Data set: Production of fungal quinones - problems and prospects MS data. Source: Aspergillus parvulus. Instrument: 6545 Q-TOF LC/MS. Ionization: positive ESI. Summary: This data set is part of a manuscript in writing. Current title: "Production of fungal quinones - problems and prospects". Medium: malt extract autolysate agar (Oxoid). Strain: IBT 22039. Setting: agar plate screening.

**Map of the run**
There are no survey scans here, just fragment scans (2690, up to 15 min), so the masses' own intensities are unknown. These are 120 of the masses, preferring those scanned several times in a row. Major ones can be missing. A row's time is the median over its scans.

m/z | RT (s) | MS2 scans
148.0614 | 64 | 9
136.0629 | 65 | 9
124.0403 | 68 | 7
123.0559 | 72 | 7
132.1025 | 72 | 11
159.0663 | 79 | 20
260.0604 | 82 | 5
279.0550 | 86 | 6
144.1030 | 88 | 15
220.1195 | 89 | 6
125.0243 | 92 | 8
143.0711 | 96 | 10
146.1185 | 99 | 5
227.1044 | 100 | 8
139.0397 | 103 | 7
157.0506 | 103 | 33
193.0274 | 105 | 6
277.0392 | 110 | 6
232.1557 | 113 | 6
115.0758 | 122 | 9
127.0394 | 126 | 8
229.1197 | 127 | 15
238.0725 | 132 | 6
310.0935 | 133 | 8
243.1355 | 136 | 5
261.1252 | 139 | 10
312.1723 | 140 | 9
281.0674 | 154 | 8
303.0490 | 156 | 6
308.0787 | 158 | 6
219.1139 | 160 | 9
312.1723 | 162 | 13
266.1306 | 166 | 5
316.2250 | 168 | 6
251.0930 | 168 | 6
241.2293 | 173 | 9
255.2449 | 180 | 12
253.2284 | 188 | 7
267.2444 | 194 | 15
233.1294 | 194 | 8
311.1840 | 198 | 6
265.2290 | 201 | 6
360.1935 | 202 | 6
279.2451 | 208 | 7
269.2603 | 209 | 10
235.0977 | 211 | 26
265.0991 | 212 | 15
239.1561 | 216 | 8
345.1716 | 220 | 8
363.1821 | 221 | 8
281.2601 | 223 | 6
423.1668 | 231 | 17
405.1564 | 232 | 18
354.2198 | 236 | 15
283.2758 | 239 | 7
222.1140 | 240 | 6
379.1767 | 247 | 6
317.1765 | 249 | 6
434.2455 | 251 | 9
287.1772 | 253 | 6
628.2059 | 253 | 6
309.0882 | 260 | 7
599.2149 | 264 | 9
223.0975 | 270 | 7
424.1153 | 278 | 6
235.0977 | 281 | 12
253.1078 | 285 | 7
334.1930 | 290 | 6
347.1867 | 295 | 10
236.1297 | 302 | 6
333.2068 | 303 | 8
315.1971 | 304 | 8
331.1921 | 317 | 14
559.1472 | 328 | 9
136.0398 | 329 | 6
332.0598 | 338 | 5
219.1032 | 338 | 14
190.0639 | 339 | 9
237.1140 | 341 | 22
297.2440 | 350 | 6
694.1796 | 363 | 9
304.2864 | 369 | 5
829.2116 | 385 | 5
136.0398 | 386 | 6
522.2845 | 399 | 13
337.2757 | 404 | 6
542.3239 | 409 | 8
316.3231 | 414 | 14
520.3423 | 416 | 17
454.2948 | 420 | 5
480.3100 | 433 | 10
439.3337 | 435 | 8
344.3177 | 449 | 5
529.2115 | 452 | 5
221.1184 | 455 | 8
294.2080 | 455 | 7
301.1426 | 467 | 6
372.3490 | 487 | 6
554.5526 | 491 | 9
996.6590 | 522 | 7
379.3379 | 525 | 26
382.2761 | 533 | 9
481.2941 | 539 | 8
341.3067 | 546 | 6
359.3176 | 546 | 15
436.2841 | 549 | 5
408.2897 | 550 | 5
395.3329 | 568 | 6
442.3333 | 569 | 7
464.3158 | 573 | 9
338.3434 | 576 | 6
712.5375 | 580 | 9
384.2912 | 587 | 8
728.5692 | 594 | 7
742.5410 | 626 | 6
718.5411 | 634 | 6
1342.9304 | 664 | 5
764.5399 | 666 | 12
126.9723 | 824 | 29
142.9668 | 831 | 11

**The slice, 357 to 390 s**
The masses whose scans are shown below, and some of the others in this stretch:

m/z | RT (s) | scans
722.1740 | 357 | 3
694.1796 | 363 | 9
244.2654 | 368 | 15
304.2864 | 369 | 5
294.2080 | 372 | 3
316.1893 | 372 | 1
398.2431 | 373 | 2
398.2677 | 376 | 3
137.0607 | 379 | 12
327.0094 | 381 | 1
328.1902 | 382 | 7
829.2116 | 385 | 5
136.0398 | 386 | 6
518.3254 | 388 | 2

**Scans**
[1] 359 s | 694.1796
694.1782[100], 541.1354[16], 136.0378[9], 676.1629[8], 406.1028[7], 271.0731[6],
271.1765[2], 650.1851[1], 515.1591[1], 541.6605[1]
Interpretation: Ranked ion formulas (unconfirmed): C34H32NO15+, score 0.18. Neutral losses: H2O to 676.1629.

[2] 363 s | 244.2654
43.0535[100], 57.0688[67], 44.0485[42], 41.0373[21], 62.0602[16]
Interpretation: Likely formula C15H33NO ([M+H]+, ion C15H34NO+).
Annotated peaks:
62.0602 C2H8NO+
57.0688 C4H9+
44.0485 C2H6N+
43.0535 C3H7+
41.0373 C3H5+
Candidates for C15H33NO [M+H]+, with the chance of each:
2-(tridecan-2-ylamino)ethanol, CCCCCCCCCCCC(C)NCCO: 0.45
2-tridecoxyethanamine, CCCCCCCCCCCCCOCCN: 0.05
other: 0.50

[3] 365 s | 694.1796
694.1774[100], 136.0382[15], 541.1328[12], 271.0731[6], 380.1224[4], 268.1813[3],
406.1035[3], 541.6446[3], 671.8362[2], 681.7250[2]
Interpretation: Ranked ion formulas (unconfirmed): C34H32NO15+, score 0.18.

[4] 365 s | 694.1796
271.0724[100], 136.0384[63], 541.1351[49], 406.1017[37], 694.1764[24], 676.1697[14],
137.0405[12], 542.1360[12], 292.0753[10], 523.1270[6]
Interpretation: Ranked ion formulas (unconfirmed): C34H32NO15+, score 0.41.

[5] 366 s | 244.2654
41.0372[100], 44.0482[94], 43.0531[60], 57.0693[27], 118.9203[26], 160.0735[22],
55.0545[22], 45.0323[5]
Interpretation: Likely formula C15H33NO ([M+H]+, ion C15H34NO+).
Annotated peaks:
57.0693 C4H9+
55.0545 C4H7+
45.0323 C2H5O+
44.0482 C2H6N+
43.0531 C3H7+
Candidates for C15H33NO [M+H]+, with the chance of each:
2-(tridecan-2-ylamino)ethanol, CCCCCCCCCCCC(C)NCCO: 0.45
2-tridecoxyethanamine, CCCCCCCCCCCCCOCCN: 0.05
other: 0.50

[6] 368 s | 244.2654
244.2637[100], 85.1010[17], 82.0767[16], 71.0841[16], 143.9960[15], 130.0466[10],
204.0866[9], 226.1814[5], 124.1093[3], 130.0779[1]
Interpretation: Ion formula probably C15H34NO+.
Annotated peaks:
244.2637 precursor
85.1010 C6H13+
71.0841 C5H11+

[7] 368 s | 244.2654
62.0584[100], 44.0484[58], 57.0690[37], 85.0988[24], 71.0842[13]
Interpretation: Likely formula C15H33NO ([M+H]+, ion C15H34NO+). Much of the strong signal is not assigned to this ion.

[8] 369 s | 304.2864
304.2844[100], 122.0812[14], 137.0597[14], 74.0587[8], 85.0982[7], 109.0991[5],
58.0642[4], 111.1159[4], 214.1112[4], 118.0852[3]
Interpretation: Ion formula probably C17H38NO3+.
Annotated peaks:
304.2844 precursor
122.0812 C4H12NO3+
118.0852 C5H12NO2+
111.1159 C8H15+
74.0587 C3H8NO+
58.0642 C3H8N+

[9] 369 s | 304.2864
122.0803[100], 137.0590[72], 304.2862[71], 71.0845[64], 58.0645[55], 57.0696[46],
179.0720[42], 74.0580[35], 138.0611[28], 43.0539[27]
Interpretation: Ranked ion formulas (unconfirmed): C17H38NO3+, score 0.63. If C17H38NO3+: fragments: 122.0803 C4H12NO3+, 71.0845 C5H11+, 58.0645 C3H8N+, 57.0696 C4H9+, 43.0539 C3H7+.

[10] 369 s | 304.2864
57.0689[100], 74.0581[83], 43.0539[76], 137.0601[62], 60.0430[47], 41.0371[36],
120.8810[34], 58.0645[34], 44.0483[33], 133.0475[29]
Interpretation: Ion formula probably C17H38NO3+.
Annotated peaks:
60.0430 C2H6NO+
58.0645 C3H8N+
57.0689 C4H9+
44.0483 C2H6N+
43.0539 C3H7+

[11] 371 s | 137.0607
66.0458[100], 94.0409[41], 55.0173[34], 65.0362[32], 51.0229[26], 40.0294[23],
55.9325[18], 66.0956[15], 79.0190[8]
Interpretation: The ion is C8H9O2+. Possibly formed in the source.
Annotated peaks:
94.0409 C6H6O+•
55.0173 C3H3O+ (loss of C5H6O)
51.0229 C4H3+ (loss of C4H6O2)

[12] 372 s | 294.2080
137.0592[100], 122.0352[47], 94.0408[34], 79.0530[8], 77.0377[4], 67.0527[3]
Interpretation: The ion is C17H28NO3+.
Annotated peaks:
137.0592 C8H9O2+
122.0352 C7H6O2+•
94.0408 C6H6O+•
79.0530 C6H7+

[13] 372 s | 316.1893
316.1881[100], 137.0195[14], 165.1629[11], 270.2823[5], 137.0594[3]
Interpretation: Ion formula probably C17H27NNaO3+.
Annotated peaks:
316.1881 precursor
165.1629 C12H21+
137.0594 C8H9O2+
137.0195 C5H6NaO3+

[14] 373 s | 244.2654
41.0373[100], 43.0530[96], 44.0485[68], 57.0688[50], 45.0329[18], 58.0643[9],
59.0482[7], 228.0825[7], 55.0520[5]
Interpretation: Likely formula C15H33NO ([M+H]+, ion C15H34NO+).
Annotated peaks:
59.0482 C3H7O+
58.0643 C3H8N+
57.0688 C4H9+
45.0329 C2H5O+
44.0485 C2H6N+
43.0530 C3H7+
41.0373 C3H5+
Candidates for C15H33NO [M+H]+, with the chance of each:
2-(tridecan-2-ylamino)ethanol, CCCCCCCCCCCC(C)NCCO: 0.45
2-tridecoxyethanamine, CCCCCCCCCCCCCOCCN: 0.05
other: 0.50

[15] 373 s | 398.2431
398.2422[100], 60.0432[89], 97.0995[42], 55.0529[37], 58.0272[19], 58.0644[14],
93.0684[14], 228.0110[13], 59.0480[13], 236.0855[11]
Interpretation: Small ions: 97.0995 C7H13+, 60.0432 C2H6NO+, 59.0480 C3H7O+, 58.0644 C3H8N+, 55.0529 C4H7+.

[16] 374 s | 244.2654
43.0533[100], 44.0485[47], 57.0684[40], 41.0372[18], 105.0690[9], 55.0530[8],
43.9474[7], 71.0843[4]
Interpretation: Likely formula C15H33NO ([M+H]+, ion C15H34NO+).
Annotated peaks:
71.0843 C5H11+
55.0530 C4H7+
44.0485 C2H6N+
43.0533 C3H7+
Candidates for C15H33NO [M+H]+, with the chance of each:
2-(tridecan-2-ylamino)ethanol, CCCCCCCCCCCC(C)NCCO: 0.45
2-tridecoxyethanamine, CCCCCCCCCCCCCOCCN: 0.05
other: 0.50

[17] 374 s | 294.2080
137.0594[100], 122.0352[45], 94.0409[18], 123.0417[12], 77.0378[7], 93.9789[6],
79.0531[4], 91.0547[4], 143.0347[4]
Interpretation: Neutral formula C17H27NO3 ([M+H]+); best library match Nonivamide, SMILES CCCCCCCCC(=O)NCc1ccc(O)c(OC)c1. The spectrum does not separate it from Nordihydrocapsaicin (COc1cc(CNC(=O)CCCCCC(C)C)ccc1O). Belongs to Benzenoids / Phenols.
Annotated peaks:
137.0594 C8H9O2+
122.0352 C7H6O2+•
94.0409 C6H6O+•
79.0531 C6H7+
77.0378 C6H5+

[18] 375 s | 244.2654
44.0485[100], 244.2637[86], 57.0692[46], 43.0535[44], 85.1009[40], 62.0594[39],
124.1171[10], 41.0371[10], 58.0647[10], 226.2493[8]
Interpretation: Likely formula C15H33NO ([M+H]+, ion C15H34NO+).
Annotated peaks:
244.2637 precursor
85.1009 C6H13+
62.0594 C2H8NO+
58.0647 C3H8N+
57.0692 C4H9+
44.0485 C2H6N+
43.0535 C3H7+
Candidates for C15H33NO [M+H]+, with the chance of each:
2-(tridecan-2-ylamino)ethanol, CCCCCCCCCCCC(C)NCCO: 0.45
2-tridecoxyethanamine, CCCCCCCCCCCCCOCCN: 0.05
other: 0.50

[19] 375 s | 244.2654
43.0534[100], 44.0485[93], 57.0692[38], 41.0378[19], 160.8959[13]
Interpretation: Likely formula C15H33NO ([M+H]+, ion C15H34NO+).
Annotated peaks:
57.0692 C4H9+
44.0485 C2H6N+
43.0534 C3H7+
41.0378 C3H5+
Candidates for C15H33NO [M+H]+, with the chance of each:
2-(tridecan-2-ylamino)ethanol, CCCCCCCCCCCC(C)NCCO: 0.45
2-tridecoxyethanamine, CCCCCCCCCCCCCOCCN: 0.05
other: 0.50

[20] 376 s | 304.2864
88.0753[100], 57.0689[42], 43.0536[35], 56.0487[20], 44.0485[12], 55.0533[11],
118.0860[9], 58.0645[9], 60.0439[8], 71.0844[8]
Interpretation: The ion is C17H38NO3+. Class: Organonitrogen compounds.
Annotated peaks:
118.0860 C5H12NO2+
88.0753 C4H10NO+
71.0844 C5H11+
60.0439 C2H6NO+
58.0645 C3H8N+
57.0689 C4H9+
56.0487 C3H6N+
55.0533 C4H7+
44.0485 C2H6N+
43.0536 C3H7+
Candidates, with the chance of each:
dodecyl-bis(2-hydroxyethyl)-(hydroxymethyl)azanium, CCCCCCCCCCCC[N+](CO)(CCO)CCO as [M]+: 0.18
N,N-bis(2-hydroxyethyl)tridecan-1-amine oxide, CCCCCCCCCCCCC[N+]([O-])(CCO)CCO as [M+H]+: 0.05
CCCCCCCCCCCCO[N+](C)(CCO)CCO as [M]+ (in silico): 0.04
other: 0.73

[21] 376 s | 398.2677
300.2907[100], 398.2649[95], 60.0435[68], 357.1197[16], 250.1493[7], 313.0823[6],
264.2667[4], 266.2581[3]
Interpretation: Ion formula probably C18H41NO6P+. A better scan would help confirm this.

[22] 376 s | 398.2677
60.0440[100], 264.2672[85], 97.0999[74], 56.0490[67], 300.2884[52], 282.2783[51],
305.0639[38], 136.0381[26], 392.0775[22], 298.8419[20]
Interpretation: Probably SPBP 18:0;O3, C18H40NO6P, as [M+H]+.
Annotated peaks:
300.2884 C18H38NO2+ (loss of H3PO4)
136.0381 C7H6NO2+
97.0999 C7H13+
60.0440 C2H6NO+
56.0490 C3H6N+

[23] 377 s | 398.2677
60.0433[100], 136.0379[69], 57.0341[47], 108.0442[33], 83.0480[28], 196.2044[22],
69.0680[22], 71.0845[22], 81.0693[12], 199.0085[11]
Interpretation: Probably SPBP 18:0;O3, C18H40NO6P, as [M+H]+. A better scan would help confirm this.
Annotated peaks:
196.2044 C13H26N+
136.0379 C7H6NO2+
108.0442 C6H6NO+
83.0480 C5H7O+
81.0693 C6H9+
71.0845 C5H11+
60.0433 C2H6NO+
57.0341 C3H5O+

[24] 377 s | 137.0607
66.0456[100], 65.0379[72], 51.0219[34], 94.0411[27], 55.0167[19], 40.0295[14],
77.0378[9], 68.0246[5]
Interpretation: The ion is C8H9O2+. Possibly formed in the source.
Annotated peaks:
94.0411 C6H6O+•
77.0378 C6H5+ (loss of C2H4O2)
65.0379 C5H5+ (loss of C3H4O2)
55.0167 C3H3O+ (loss of C5H6O)
51.0219 C4H3+ (loss of C4H6O2)

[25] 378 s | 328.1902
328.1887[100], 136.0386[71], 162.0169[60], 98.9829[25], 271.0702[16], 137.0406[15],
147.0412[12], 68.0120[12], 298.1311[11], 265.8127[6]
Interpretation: Ion formula probably C13H31NO6P+. A better scan would help confirm this.

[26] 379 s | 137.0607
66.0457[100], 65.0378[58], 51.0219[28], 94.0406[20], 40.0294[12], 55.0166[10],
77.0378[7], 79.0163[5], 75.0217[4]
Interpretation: The ion is C8H9O2+.
Annotated peaks:
94.0406 C6H6O+•
79.0163 C5H3O+ (loss of C3H6O)
77.0378 C6H5+ (loss of C2H4O2)
65.0378 C5H5+ (loss of C3H4O2)
55.0166 C3H3O+ (loss of C5H6O)
51.0219 C4H3+ (loss of C4H6O2)

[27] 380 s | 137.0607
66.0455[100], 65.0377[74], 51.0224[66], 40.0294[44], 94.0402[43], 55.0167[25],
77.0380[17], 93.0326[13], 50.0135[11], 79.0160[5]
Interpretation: The ion is C8H9O2+.
Annotated peaks:
94.0402 C6H6O+•
93.0326 C6H5O+ (loss of C2H4O)
77.0380 C6H5+ (loss of C2H4O2)
65.0377 C5H5+ (loss of C3H4O2)
55.0167 C3H3O+ (loss of C5H6O)
51.0224 C4H3+ (loss of C4H6O2)

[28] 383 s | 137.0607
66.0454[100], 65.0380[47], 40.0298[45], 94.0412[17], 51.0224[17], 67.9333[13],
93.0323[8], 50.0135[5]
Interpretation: The ion is C8H9O2+.
Annotated peaks:
94.0412 C6H6O+•
93.0323 C6H5O+ (loss of C2H4O)
65.0380 C5H5+ (loss of C3H4O2)
51.0224 C4H3+ (loss of C4H6O2)

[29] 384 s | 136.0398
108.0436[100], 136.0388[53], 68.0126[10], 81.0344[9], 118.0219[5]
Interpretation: Likely formula C7H5NO2 ([M+H]+, ion C7H6NO2+).
Annotated peaks:
136.0388 precursor
108.0436 C6H6NO+ (loss of CO)
68.0126 C3H2NO+ (loss of C4H4O)

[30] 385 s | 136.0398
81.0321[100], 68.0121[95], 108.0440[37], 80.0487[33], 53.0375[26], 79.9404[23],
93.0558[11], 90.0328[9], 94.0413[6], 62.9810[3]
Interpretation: The ion is C7H6NO2+.
Annotated peaks:
108.0440 C6H6NO+ (loss of CO)
90.0328 C6H4N+ (loss of CH2O2)
81.0321 C5H5O+ (loss of C2HNO)
80.0487 C5H6N+ (loss of C2O2)
68.0121 C3H2NO+ (loss of C4H4O)
53.0375 C4H5+ (loss of C3HNO2)

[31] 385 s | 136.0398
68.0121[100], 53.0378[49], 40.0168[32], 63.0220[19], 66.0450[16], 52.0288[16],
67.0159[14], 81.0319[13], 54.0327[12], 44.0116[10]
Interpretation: The ion is C7H6NO2+.
Annotated peaks:
81.0319 C5H5O+ (loss of C2HNO)
68.0121 C3H2NO+ (loss of C4H4O)
63.0220 C5H3+ (loss of C2H3NO2)
54.0327 C3H4N+ (loss of C4H2O2)
53.0378 C4H5+ (loss of C3HNO2)
40.0168 C2H2N+ (loss of C5H4O2)

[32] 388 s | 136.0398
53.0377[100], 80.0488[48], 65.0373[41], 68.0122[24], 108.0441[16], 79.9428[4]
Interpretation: The ion is C7H6NO2+.
Annotated peaks:
108.0441 C6H6NO+ (loss of CO)
80.0488 C5H6N+ (loss of C2O2)
68.0122 C3H2NO+ (loss of C4H4O)
65.0373 C5H5+ (loss of C2HNO2)
53.0377 C4H5+ (loss of C3HNO2)

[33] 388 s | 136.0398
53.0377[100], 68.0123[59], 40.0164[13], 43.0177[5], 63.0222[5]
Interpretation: The ion is C7H6NO2+.
Annotated peaks:
68.0123 C3H2NO+ (loss of C4H4O)
63.0222 C5H3+ (loss of C2H3NO2)
53.0377 C4H5+ (loss of C3HNO2)
43.0177 C2H3O+ (loss of C5H3NO)

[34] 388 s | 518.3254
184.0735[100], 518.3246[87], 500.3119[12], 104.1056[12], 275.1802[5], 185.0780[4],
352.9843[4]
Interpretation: [M+H]+ of LPC 18:3, C26H48NO7P (rule-based lipid annotation). The chain is known only by its carbons and double bonds.
Annotated peaks:
518.3246 precursor
500.3119 C26H47NO6P+ (loss of H2O)
104.1056 C5H14NO+

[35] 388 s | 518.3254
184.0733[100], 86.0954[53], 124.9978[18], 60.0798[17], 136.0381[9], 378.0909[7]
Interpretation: Likely formula C26H48NO7P ([M+H]+, ion C26H49NO7P+). Class: Glycerophospholipids.
Annotated peaks:
136.0381 C7H6NO2+
86.0954 C5H12N+
60.0798 C3H10N+

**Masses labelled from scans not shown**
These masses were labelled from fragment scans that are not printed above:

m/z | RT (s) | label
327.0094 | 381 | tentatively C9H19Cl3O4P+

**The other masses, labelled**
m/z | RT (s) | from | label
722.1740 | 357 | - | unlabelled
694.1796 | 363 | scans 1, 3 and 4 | unlabelled
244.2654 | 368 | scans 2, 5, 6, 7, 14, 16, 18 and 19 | probably C15H33NO [M+H]+
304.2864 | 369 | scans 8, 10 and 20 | tentatively C17H38NO3+
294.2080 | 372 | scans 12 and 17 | putatively Nonivamide or an isomer, C17H27NO3 [M+H]+
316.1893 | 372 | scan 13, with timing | probably [M+Na]+ of the molecule that gives 294.2080 (putatively Nonivamide or an isomer)
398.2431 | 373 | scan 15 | unlabelled
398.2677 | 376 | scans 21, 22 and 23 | likely SPBP 18:0;O3, C18H40NO6P [M+H]+
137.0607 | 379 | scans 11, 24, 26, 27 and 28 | C8H9O2+
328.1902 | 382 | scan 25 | tentatively C13H31NO6P+
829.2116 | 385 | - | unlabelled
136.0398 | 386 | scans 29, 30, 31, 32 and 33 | probably C7H5NO2 [M+H]+
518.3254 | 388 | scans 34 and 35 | LPC 18:3, C26H48NO7P [M+H]+

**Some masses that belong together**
- At 372 s, 2 masses probably come from one molecule, putatively Nonivamide or an isomer (C17H27NO3): 294.2080 [M+H]+ and 316.1893 [M+Na]+.